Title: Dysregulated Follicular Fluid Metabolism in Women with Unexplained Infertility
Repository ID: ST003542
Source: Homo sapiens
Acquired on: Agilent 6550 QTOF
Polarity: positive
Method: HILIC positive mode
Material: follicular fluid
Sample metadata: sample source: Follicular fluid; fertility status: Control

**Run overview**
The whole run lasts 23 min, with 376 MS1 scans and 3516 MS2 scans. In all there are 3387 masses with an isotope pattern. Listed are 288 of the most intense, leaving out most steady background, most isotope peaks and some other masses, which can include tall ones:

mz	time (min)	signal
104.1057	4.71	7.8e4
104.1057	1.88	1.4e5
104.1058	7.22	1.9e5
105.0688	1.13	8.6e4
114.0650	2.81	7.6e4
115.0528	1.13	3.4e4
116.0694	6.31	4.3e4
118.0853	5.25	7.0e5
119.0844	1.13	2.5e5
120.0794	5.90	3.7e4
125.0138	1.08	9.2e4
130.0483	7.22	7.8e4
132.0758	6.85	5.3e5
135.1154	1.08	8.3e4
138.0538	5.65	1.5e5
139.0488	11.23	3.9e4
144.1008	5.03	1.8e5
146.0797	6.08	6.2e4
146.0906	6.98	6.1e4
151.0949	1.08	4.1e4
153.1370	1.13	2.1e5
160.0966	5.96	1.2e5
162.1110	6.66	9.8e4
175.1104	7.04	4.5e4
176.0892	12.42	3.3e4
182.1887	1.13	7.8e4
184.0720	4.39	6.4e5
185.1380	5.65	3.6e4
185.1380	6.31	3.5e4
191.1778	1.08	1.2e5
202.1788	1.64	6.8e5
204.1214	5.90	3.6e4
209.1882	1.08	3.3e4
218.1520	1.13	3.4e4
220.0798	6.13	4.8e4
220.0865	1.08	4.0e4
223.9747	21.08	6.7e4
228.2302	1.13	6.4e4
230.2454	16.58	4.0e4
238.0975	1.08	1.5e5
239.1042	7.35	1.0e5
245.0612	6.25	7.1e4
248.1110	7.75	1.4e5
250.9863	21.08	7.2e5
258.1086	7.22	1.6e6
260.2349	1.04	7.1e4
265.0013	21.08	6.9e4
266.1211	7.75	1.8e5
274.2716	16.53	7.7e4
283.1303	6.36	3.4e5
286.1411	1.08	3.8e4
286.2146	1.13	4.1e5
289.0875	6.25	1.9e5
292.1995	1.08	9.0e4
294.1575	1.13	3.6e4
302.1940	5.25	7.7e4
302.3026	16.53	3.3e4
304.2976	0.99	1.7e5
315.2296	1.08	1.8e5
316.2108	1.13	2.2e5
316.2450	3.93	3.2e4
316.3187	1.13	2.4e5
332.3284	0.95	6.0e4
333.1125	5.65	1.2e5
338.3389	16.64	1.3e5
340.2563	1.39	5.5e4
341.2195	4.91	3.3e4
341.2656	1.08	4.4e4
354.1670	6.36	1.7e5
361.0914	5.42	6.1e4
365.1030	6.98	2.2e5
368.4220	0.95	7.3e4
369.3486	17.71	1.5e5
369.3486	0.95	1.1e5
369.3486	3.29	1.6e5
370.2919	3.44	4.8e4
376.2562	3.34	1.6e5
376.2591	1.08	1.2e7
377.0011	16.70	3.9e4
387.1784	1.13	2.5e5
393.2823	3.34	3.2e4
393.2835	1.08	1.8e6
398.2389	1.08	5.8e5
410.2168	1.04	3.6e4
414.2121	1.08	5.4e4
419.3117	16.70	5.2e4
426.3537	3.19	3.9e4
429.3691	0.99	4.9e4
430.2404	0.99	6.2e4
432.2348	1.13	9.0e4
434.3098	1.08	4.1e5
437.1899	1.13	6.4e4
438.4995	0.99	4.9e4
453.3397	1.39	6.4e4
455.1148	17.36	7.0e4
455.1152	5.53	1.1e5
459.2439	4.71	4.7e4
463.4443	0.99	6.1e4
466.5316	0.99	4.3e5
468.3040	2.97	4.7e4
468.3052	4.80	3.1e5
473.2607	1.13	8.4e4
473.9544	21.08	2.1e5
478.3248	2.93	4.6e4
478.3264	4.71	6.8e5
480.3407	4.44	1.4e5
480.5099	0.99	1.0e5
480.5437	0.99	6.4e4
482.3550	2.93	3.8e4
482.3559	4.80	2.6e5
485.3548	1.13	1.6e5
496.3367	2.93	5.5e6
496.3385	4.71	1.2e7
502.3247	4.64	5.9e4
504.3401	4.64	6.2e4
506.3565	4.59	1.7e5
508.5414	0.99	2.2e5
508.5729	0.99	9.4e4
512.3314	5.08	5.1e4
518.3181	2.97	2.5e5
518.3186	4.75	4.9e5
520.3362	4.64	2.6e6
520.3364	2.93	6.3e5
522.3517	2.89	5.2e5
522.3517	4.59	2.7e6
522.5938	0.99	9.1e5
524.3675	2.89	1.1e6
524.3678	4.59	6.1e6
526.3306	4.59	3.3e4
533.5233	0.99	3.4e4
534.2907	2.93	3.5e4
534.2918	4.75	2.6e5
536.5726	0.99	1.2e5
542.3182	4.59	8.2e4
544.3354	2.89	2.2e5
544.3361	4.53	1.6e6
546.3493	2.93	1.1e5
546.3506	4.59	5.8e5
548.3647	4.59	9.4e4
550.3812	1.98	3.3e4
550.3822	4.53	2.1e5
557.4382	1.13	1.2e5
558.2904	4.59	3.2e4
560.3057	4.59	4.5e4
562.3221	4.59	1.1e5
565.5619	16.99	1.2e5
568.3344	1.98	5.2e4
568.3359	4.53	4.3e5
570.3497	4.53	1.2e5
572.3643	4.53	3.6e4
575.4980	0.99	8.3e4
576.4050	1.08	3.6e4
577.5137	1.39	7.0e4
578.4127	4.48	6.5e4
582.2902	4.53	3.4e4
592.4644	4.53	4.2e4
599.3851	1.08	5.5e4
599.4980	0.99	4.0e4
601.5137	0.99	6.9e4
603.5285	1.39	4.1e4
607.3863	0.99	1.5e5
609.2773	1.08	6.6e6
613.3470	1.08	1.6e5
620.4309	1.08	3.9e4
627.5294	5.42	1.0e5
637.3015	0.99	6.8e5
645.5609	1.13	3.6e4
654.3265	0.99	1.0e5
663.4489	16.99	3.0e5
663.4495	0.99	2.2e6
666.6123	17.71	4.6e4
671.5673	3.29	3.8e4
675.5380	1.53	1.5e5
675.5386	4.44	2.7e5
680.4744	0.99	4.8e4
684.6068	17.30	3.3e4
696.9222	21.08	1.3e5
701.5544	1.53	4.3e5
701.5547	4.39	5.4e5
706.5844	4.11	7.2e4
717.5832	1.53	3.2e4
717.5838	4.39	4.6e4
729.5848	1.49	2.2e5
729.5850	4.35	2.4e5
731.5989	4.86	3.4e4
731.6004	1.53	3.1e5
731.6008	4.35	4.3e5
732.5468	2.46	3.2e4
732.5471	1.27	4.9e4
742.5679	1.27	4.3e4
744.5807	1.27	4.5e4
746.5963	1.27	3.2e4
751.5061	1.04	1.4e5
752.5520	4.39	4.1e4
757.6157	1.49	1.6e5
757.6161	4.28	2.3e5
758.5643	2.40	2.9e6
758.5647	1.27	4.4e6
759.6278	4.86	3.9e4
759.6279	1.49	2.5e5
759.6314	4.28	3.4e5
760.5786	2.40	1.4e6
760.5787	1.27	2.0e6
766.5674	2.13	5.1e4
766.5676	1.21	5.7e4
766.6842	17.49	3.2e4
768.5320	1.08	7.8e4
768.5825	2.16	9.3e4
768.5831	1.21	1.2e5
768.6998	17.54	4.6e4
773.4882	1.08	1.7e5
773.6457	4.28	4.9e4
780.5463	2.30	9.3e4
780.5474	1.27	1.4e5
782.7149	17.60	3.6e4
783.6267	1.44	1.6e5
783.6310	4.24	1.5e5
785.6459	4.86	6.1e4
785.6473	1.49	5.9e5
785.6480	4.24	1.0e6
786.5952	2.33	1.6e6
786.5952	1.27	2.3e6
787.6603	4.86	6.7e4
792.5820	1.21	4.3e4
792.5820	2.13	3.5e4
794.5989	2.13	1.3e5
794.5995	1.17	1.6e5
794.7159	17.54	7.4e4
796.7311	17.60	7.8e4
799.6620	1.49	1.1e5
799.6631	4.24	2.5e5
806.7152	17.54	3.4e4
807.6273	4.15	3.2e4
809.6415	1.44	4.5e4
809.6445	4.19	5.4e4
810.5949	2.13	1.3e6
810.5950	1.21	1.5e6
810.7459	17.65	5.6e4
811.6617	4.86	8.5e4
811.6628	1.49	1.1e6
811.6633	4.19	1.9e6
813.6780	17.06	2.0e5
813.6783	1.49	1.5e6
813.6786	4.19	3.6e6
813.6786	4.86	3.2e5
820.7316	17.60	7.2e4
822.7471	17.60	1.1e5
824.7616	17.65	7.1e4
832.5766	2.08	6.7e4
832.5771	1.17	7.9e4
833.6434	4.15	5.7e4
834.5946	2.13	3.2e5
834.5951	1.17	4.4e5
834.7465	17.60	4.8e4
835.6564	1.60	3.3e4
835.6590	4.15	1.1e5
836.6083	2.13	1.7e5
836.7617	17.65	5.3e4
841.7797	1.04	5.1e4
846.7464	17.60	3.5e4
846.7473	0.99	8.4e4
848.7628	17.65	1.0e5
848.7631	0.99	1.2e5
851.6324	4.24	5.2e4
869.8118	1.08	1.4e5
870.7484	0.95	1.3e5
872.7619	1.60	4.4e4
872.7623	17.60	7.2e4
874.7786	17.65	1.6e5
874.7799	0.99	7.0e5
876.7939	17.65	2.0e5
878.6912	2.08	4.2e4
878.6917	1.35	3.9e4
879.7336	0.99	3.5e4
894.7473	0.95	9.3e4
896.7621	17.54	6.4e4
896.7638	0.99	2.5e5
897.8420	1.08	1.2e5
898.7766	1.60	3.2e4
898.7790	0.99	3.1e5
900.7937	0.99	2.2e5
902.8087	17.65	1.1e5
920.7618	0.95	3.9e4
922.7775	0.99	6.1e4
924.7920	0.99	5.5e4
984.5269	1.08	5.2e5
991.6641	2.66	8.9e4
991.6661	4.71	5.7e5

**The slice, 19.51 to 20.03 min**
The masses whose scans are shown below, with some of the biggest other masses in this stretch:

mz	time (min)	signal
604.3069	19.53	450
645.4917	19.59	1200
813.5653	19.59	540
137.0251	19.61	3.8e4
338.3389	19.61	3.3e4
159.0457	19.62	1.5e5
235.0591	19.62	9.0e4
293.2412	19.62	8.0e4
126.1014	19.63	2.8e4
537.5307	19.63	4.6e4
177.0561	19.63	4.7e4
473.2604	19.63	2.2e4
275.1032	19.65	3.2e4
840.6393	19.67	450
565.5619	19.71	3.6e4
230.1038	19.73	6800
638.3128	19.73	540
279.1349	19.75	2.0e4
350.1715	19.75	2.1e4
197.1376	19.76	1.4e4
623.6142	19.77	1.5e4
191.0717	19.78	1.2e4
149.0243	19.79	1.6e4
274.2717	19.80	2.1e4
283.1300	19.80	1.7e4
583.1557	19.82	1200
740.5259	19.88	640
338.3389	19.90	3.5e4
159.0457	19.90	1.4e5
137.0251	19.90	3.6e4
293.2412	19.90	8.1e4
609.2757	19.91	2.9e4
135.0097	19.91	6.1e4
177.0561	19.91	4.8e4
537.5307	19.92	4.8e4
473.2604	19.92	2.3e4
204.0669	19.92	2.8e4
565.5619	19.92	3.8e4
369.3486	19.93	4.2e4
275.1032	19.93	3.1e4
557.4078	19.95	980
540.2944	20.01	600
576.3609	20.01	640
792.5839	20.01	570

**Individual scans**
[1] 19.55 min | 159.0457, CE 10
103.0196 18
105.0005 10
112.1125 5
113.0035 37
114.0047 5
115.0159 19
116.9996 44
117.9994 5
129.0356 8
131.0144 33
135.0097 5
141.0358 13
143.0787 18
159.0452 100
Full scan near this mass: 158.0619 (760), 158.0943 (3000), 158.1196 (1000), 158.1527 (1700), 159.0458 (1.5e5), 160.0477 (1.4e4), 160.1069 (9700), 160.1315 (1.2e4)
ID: Mass differences fit H2O to 141.0358, C2H4 to 131.0144, C3H6 to 116.9996, C2H6O to 113.0035.

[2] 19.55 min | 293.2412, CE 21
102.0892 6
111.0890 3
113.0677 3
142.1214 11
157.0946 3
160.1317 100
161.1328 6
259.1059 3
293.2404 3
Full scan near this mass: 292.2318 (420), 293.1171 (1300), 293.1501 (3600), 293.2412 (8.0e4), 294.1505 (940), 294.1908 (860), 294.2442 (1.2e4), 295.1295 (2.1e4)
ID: [M+H]+ of C14H32N2O4; best candidate, uncertain: Edetol, CC(O)CN(CCN(CC(C)O)CC(C)O)CC(C)O. This spectrum alone may not be enough to confirm it. (p = 0.63).
Peak formulas, by exact mass:
- 293.2404: C14H33N2O4+ (precursor)
- 160.1317: C8H18NO2+ loss of C6H15NO2
- 142.1214: C8H16NO+
Ranked candidates for C14H32N2O4 [M+H]+:
- Edetol, CC(O)CN(CCN(CC(C)O)CC(C)O)CC(C)O (63%)
- none of these (37%)

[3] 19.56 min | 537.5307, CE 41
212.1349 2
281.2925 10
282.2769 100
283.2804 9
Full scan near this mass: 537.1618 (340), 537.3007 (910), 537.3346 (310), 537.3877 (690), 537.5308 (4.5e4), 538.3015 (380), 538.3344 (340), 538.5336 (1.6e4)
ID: [M+H]+ of C34H68N2O2; a weak lead is N-[2-(hexadecanoylamino)ethyl]hexadecanamide, CCCCCCCCCCCCCCCC(=O)NCCNC(=O)CCCCCCCCCCCCCCC or something close to it. (p = 0.66). Class: Fatty Acyls.
Peak formulas, by exact mass:
- 282.2769: C18H36NO+
- 281.2925: C18H37N2+

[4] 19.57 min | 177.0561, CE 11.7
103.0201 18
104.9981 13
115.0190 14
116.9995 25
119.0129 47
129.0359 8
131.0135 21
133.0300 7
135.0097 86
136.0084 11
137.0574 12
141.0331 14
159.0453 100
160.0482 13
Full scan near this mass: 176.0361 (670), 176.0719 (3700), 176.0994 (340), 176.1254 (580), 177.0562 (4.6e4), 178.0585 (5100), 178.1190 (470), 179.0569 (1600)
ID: Likely aluminium adduct ion: AlC5H12NO4+. (p = 0.73)

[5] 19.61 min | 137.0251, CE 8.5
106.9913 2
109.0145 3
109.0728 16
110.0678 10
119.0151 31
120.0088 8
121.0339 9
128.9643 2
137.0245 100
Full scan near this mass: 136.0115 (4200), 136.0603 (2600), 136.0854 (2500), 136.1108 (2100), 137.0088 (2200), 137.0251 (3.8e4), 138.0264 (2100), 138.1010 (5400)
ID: Ion formula probably C4H9O3S+. A better scan would help confirm this.

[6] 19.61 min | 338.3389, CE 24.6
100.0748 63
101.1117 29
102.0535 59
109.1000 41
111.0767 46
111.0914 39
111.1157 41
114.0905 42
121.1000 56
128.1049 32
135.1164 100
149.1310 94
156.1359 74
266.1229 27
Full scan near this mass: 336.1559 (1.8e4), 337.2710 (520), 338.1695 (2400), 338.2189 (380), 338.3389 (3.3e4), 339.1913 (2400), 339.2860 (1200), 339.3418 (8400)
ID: Ion formula probably C22H44NO+.

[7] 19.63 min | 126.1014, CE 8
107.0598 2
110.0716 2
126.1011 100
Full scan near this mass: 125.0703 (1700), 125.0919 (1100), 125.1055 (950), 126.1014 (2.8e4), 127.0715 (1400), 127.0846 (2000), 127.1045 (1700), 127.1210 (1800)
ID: The ion is C6H12N3+. A better scan would help confirm this.

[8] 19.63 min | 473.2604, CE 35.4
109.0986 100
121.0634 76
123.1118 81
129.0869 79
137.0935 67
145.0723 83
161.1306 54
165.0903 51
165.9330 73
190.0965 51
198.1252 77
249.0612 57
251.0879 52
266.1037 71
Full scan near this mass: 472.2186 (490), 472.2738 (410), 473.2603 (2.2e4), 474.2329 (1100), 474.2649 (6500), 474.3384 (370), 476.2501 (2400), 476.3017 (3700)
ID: Low-mass fragments fit 161.1306 C12H17+, 121.0634 C8H9O+.

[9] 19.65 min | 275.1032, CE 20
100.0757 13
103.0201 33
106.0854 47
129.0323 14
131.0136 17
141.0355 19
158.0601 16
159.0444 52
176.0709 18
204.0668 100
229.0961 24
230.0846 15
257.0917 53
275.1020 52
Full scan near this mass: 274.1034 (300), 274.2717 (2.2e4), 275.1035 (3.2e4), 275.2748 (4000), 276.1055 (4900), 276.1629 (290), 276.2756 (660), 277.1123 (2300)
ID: Mass differences fit H2O to 257.0917. Low-mass fragments fit 106.0854 C4H12NO2+.

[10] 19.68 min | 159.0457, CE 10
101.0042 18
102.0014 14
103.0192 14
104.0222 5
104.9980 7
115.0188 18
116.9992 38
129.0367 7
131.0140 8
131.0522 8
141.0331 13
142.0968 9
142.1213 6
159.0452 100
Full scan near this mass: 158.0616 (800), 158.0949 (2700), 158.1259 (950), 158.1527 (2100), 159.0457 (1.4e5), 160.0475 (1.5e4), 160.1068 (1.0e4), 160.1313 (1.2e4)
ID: Mass differences fit C2H4 to 131.0140, C3H6 to 116.9992.

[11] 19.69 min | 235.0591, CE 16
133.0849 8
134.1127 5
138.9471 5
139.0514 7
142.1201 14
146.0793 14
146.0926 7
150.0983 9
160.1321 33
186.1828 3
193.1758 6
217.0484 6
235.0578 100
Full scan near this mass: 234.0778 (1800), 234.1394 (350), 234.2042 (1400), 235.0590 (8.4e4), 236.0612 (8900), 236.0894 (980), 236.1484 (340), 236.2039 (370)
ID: Mass differences fit H2O to 217.0484. Low-mass fragments fit 146.0793 C6H12NO3+.

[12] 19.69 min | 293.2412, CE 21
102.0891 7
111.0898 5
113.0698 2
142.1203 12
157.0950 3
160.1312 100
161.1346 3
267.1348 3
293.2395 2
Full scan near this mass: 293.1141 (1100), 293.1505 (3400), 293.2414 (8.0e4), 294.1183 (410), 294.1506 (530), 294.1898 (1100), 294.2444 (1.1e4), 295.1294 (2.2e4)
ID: [M+H]+ of C14H32N2O4; best candidate, uncertain: Edetol, CC(O)CN(CCN(CC(C)O)CC(C)O)CC(C)O. This spectrum alone may not be enough to confirm it. (p = 0.64).
Peak formulas, by exact mass:
- 293.2395: C14H33N2O4+ (precursor)
- 160.1312: C8H18NO2+ loss of C6H15NO2
- 142.1203: C8H16NO+
- 111.0898: C6H11N2+
Ranked candidates for C14H32N2O4 [M+H]+:
- Edetol, CC(O)CN(CCN(CC(C)O)CC(C)O)CC(C)O (64%)
- none of these (36%)

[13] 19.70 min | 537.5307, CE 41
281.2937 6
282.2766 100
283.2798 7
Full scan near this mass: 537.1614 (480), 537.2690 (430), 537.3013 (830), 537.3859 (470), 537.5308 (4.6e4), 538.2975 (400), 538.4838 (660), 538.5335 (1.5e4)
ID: [M+H]+ of C34H68N2O2; a weak lead is N-[2-(hexadecanoylamino)ethyl]hexadecanamide, CCCCCCCCCCCCCCCC(=O)NCCNC(=O)CCCCCCCCCCCCCCC or something close to it. (p = 0.66). Class: Fatty Acyls.
Peak formulas, by exact mass:
- 282.2766: C18H36NO+

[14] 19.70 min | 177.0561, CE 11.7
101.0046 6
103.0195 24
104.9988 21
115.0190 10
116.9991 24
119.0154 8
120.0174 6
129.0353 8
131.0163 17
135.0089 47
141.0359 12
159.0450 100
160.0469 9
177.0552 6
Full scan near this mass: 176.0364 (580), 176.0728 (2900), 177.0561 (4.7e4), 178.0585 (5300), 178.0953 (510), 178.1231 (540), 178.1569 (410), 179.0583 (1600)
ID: Likely aluminium adduct ion: AlC5H12NO4+. (p = 0.73)

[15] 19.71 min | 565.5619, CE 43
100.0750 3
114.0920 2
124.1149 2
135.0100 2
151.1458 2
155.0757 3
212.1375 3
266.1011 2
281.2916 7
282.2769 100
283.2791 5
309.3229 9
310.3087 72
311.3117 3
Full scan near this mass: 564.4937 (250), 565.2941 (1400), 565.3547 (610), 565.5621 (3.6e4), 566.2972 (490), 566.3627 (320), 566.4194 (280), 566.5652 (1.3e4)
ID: [M+H]+ of C36H72N2O2; probably N-[2-(hexadecanoylamino)ethyl]octadecanamide, CCCCCCCCCCCCCCCCCC(=O)NCCNC(=O)CCCCCCCCCCCCCCC or a near isomer. (p = 0.71).
Peak formulas, by exact mass:
- 309.3229: C20H41N2+
- 282.2769: C18H36NO+
- 281.2916: C18H37N2+

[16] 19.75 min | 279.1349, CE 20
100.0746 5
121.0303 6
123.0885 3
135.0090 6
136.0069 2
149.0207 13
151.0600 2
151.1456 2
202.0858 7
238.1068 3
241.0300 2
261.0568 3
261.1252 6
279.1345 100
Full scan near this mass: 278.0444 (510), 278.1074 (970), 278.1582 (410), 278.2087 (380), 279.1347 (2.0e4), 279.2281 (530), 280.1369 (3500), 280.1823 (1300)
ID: Mass differences fit H2O to 261.1252. Low-mass fragments fit 100.0746 C5H10NO+.

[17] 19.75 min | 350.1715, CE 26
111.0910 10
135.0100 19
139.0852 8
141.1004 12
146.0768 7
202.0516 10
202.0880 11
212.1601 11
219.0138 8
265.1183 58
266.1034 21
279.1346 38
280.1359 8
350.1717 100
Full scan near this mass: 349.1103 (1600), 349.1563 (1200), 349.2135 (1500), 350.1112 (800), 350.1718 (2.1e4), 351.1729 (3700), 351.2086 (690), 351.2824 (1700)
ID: Low-mass fragments fit 139.0852 C7H11N2O+, 111.0910 C6H11N2+.

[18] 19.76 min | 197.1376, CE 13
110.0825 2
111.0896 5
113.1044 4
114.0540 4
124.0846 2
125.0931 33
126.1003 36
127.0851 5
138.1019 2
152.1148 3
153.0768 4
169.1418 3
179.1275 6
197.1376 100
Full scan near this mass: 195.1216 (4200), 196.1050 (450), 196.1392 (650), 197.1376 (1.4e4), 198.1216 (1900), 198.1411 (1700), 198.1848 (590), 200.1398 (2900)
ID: Mass differences fit H2O to 179.1275. Low-mass fragments fit 127.0851 C6H11N2O+.

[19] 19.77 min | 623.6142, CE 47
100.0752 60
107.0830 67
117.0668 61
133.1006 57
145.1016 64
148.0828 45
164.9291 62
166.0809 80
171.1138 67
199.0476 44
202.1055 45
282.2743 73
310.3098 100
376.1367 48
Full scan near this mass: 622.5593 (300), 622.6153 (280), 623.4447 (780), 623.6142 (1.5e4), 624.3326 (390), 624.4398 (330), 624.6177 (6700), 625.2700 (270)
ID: Low-mass fragments fit 100.0752 C5H10NO+.

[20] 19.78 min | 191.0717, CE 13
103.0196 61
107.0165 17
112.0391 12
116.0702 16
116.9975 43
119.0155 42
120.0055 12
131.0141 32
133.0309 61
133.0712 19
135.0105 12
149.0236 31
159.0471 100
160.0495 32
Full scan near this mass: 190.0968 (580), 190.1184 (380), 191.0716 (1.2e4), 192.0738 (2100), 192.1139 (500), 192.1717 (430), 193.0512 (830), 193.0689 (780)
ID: Mass differences fit C4H8 to 135.0105.

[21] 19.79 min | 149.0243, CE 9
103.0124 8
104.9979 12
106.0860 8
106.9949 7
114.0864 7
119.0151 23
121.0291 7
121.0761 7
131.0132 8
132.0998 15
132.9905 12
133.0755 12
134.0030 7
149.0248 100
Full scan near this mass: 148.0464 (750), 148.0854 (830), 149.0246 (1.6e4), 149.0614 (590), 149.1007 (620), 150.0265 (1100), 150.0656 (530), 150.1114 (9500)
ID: Mass differences fit H2O to 131.0132, CO to 121.0291.

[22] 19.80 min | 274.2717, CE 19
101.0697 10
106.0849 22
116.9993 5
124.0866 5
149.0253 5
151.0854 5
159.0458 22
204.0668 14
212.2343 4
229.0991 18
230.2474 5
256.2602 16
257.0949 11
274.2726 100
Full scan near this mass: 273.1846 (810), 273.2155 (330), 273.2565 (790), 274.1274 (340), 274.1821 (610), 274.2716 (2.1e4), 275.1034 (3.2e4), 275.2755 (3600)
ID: Ion C16H36NO2+, likely [M+H]+ of C16H35NO2; structure open.

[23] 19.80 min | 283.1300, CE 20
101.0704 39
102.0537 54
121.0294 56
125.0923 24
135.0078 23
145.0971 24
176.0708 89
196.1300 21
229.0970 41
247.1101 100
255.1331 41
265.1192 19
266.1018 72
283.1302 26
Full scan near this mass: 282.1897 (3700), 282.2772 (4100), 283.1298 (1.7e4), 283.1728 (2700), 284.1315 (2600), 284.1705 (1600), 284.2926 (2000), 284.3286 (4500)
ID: Mass differences fit H2O to 265.1192. Low-mass fragments fit 102.0537 C4H8NO2+, 101.0704 C4H9N2O+.

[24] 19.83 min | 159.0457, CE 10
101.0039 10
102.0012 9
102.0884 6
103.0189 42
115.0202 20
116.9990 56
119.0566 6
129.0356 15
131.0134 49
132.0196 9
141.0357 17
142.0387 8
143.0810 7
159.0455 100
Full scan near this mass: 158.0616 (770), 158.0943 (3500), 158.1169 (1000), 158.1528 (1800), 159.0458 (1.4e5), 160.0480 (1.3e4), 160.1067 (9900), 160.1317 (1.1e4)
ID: Mass differences fit H2O to 141.0357, C2H4 to 131.0134, CH2O to 129.0356, C3H6 to 116.9990.

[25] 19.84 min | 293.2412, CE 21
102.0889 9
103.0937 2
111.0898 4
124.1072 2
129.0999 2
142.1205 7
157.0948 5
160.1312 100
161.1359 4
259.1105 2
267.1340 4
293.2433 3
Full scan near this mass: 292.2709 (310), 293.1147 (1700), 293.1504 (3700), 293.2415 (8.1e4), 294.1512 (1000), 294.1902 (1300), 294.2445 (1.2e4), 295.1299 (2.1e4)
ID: [M+H]+ of C14H32N2O4; best candidate, uncertain: Edetol, CC(O)CN(CCN(CC(C)O)CC(C)O)CC(C)O. This spectrum alone may not be enough to confirm it. (p = 0.62).
Peak formulas, by exact mass:
- 293.2433: C14H33N2O4+ (precursor)
- 160.1312: C8H18NO2+ loss of C6H15NO2
- 157.0948: C7H13N2O2+
- 142.1205: C8H16NO+
Ranked candidates for C14H32N2O4 [M+H]+:
- Edetol, CC(O)CN(CCN(CC(C)O)CC(C)O)CC(C)O (62%)
- none of these (38%)

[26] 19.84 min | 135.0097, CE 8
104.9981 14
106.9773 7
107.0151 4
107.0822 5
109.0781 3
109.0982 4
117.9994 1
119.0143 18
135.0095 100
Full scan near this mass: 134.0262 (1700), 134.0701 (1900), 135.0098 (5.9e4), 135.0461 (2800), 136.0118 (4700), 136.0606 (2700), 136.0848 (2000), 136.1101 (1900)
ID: Mass differences fit CO to 107.0151, C2H4 to 106.9773, CH2O to 104.9981.

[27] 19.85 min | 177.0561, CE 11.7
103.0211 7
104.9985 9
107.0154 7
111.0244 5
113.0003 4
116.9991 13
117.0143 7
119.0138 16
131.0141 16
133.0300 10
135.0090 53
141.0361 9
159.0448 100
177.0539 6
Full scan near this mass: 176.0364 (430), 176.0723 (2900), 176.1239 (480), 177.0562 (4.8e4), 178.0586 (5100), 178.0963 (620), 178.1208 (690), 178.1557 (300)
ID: Likely aluminium adduct ion: AlC5H12NO4+. (p = 0.73)

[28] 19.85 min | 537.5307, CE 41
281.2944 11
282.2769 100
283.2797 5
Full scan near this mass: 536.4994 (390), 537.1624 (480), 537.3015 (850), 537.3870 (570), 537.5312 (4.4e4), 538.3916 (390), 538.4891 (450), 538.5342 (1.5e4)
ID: [M+H]+ of C34H68N2O2; a weak lead is N-[2-(hexadecanoylamino)ethyl]hexadecanamide, CCCCCCCCCCCCCCCC(=O)NCCNC(=O)CCCCCCCCCCCCCCC or something close to it. (p = 0.67).
Peak formulas, by exact mass:
- 282.2769: C18H36NO+

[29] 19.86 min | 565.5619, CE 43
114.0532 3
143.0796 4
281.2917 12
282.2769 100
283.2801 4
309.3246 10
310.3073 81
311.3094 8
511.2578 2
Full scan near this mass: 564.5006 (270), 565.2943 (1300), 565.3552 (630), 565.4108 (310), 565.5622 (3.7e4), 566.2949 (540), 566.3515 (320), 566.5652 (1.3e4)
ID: [M+H]+ of C36H72N2O2; probably N-[2-(hexadecanoylamino)ethyl]octadecanamide, CCCCCCCCCCCCCCCCCC(=O)NCCNC(=O)CCCCCCCCCCCCCCC or a near isomer. (p = 0.72).
Peak formulas, by exact mass:
- 310.3073: C20H40NO+
- 282.2769: C18H36NO+
- 281.2917: C18H37N2+

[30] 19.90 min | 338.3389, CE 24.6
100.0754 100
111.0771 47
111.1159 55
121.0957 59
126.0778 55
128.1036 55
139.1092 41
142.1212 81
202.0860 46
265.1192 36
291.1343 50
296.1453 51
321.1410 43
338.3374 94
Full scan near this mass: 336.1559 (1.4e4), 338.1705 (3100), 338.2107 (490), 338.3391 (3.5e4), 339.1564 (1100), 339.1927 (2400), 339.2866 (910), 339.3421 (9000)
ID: Ion formula probably C22H44NO+. Much of the strong signal is not assigned to this ion.

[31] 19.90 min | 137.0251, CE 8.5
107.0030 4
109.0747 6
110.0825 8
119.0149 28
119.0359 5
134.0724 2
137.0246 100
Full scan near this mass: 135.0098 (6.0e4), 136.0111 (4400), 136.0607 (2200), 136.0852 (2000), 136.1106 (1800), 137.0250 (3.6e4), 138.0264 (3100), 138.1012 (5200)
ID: Ion formula probably C4H9O3S+. A better scan would help confirm this. (p = 0.70).
Peak formulas, by exact mass:
- 137.0246: C4H9O3S+ (precursor)
- 119.0149: C4H7O2S+ loss of H2O

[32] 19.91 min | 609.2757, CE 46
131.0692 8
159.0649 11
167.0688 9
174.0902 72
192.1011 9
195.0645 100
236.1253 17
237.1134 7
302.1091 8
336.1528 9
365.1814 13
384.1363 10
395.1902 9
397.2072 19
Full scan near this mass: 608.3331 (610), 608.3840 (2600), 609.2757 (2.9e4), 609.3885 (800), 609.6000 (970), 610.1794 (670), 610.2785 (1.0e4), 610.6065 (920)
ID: The ion is C33H41N2O9+. (p = 1.00).
Peak formulas, by exact mass:
- 397.2072: C23H29N2O4+
- 365.1814: C22H25N2O3+
- 236.1253: C13H18NO3+
- 174.0902: C11H12NO+
- 167.0688: C9H11O3+
- 131.0692: C6H11O3+

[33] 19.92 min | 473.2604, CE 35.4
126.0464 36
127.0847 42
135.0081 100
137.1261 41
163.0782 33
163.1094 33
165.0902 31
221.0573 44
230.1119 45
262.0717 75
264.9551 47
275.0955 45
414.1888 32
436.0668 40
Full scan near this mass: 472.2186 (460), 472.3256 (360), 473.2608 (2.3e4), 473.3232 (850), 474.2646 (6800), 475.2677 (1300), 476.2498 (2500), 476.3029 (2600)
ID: Ion formula probably C22H43NaO7P+. This spectrum alone may not be enough to confirm it. Much of the strong signal is not assigned to this ion.

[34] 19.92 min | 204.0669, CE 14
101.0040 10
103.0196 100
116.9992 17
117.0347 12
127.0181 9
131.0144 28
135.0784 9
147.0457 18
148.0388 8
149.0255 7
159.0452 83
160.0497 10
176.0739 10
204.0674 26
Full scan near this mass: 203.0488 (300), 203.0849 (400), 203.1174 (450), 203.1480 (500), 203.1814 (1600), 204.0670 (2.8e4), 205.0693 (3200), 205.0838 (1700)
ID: Mass differences fit CH3NO to 159.0452.

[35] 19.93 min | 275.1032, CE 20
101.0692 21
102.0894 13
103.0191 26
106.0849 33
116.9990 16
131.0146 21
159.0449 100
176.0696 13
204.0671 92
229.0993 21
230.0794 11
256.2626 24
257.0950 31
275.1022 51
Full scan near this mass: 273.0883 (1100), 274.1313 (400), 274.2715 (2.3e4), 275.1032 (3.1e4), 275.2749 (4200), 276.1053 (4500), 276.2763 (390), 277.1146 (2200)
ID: Low-mass fragments fit 106.0849 C4H12NO2+.

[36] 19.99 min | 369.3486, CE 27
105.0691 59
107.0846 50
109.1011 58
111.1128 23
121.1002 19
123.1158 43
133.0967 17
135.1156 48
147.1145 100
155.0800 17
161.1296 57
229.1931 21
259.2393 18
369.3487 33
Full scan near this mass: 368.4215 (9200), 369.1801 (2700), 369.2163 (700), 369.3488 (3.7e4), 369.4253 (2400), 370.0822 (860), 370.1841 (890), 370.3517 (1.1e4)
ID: Low-mass fragments fit 155.0800 C7H11N2O2+, 135.1156 C10H15+, 123.1158 C9H15+, 121.1002 C9H13+, 107.0846 C8H11+, 105.0691 C8H9+.

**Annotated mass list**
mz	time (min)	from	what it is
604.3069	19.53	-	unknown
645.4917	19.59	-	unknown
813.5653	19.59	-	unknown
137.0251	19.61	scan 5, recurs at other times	tentatively C4H9O3S+ (perhaps background, or a peak's tail)
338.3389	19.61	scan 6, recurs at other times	tentatively C22H44NO+ (perhaps background, or a peak's tail)
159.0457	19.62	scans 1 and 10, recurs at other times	unknown (perhaps background, or a peak's tail)
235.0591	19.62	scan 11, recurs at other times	unknown (perhaps background, or a peak's tail)
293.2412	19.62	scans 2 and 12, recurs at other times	tentatively Edetol, C14H32N2O4 [M+H]+, usually a lab contaminant (perhaps background, or a peak's tail)
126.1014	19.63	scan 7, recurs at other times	probably C6H12N3+ (perhaps background, or a peak's tail)
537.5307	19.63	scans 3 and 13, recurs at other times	tentatively N-[2-(hexadecanoylamino)ethyl]hexadecanamide or an isomer, C34H68N2O2 [M+H]+, usually a lab contaminant (perhaps background, or a peak's tail)
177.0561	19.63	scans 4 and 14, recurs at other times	probably an aluminium adduct ion (perhaps background, or a peak's tail)
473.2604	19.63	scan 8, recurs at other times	unknown (perhaps background, or a peak's tail)
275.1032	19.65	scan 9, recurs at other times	unknown (perhaps background, or a peak's tail)
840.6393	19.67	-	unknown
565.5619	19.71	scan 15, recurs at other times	likely N-[2-(hexadecanoylamino)ethyl]octadecanamide or an isomer, C36H72N2O2 [M+H]+, usually a lab contaminant (perhaps background, or a peak's tail)
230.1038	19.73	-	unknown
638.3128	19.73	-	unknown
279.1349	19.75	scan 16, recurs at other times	unknown (perhaps background, or a peak's tail)
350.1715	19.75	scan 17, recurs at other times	unknown (perhaps background, or a peak's tail)
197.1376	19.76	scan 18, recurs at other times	unknown (perhaps background, or a peak's tail)
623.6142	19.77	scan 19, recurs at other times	unknown (perhaps background, or a peak's tail)
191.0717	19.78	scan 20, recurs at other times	unknown (perhaps background, or a peak's tail)
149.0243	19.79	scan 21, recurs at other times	unknown (perhaps background, or a peak's tail)
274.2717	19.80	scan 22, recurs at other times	probably C16H35NO2 [M+H]+ (perhaps background, or a peak's tail)
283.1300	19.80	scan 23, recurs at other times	unknown (perhaps background, or a peak's tail)
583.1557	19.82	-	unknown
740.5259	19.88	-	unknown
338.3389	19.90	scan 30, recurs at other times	tentatively C22H44NO+ (the spectrum may be mixed) (perhaps background, or a peak's tail)
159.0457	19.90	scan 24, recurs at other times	unknown (perhaps background, or a peak's tail)
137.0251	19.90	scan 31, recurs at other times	tentatively C4H9O3S+ (perhaps background, or a peak's tail)
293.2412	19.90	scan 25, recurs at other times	tentatively Edetol, C14H32N2O4 [M+H]+, usually a lab contaminant (perhaps background, or a peak's tail)
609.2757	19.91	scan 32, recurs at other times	C33H41N2O9+ (perhaps background, or a peak's tail)
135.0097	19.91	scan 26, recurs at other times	unknown (perhaps background, or a peak's tail)
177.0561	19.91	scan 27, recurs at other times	probably an aluminium adduct ion (perhaps background, or a peak's tail)
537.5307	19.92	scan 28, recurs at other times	tentatively N-[2-(hexadecanoylamino)ethyl]hexadecanamide or an isomer, C34H68N2O2 [M+H]+, usually a lab contaminant (perhaps background, or a peak's tail)
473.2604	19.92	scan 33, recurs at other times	tentatively C22H43NaO7P+ (the spectrum may be mixed) (perhaps background, or a peak's tail)
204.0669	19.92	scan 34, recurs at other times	unknown (perhaps background, or a peak's tail)
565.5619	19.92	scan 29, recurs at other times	likely N-[2-(hexadecanoylamino)ethyl]octadecanamide or an isomer, C36H72N2O2 [M+H]+, usually a lab contaminant (perhaps background, or a peak's tail)
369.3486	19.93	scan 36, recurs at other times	unknown (perhaps background, or a peak's tail)
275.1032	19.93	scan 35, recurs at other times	unknown (perhaps background, or a peak's tail)
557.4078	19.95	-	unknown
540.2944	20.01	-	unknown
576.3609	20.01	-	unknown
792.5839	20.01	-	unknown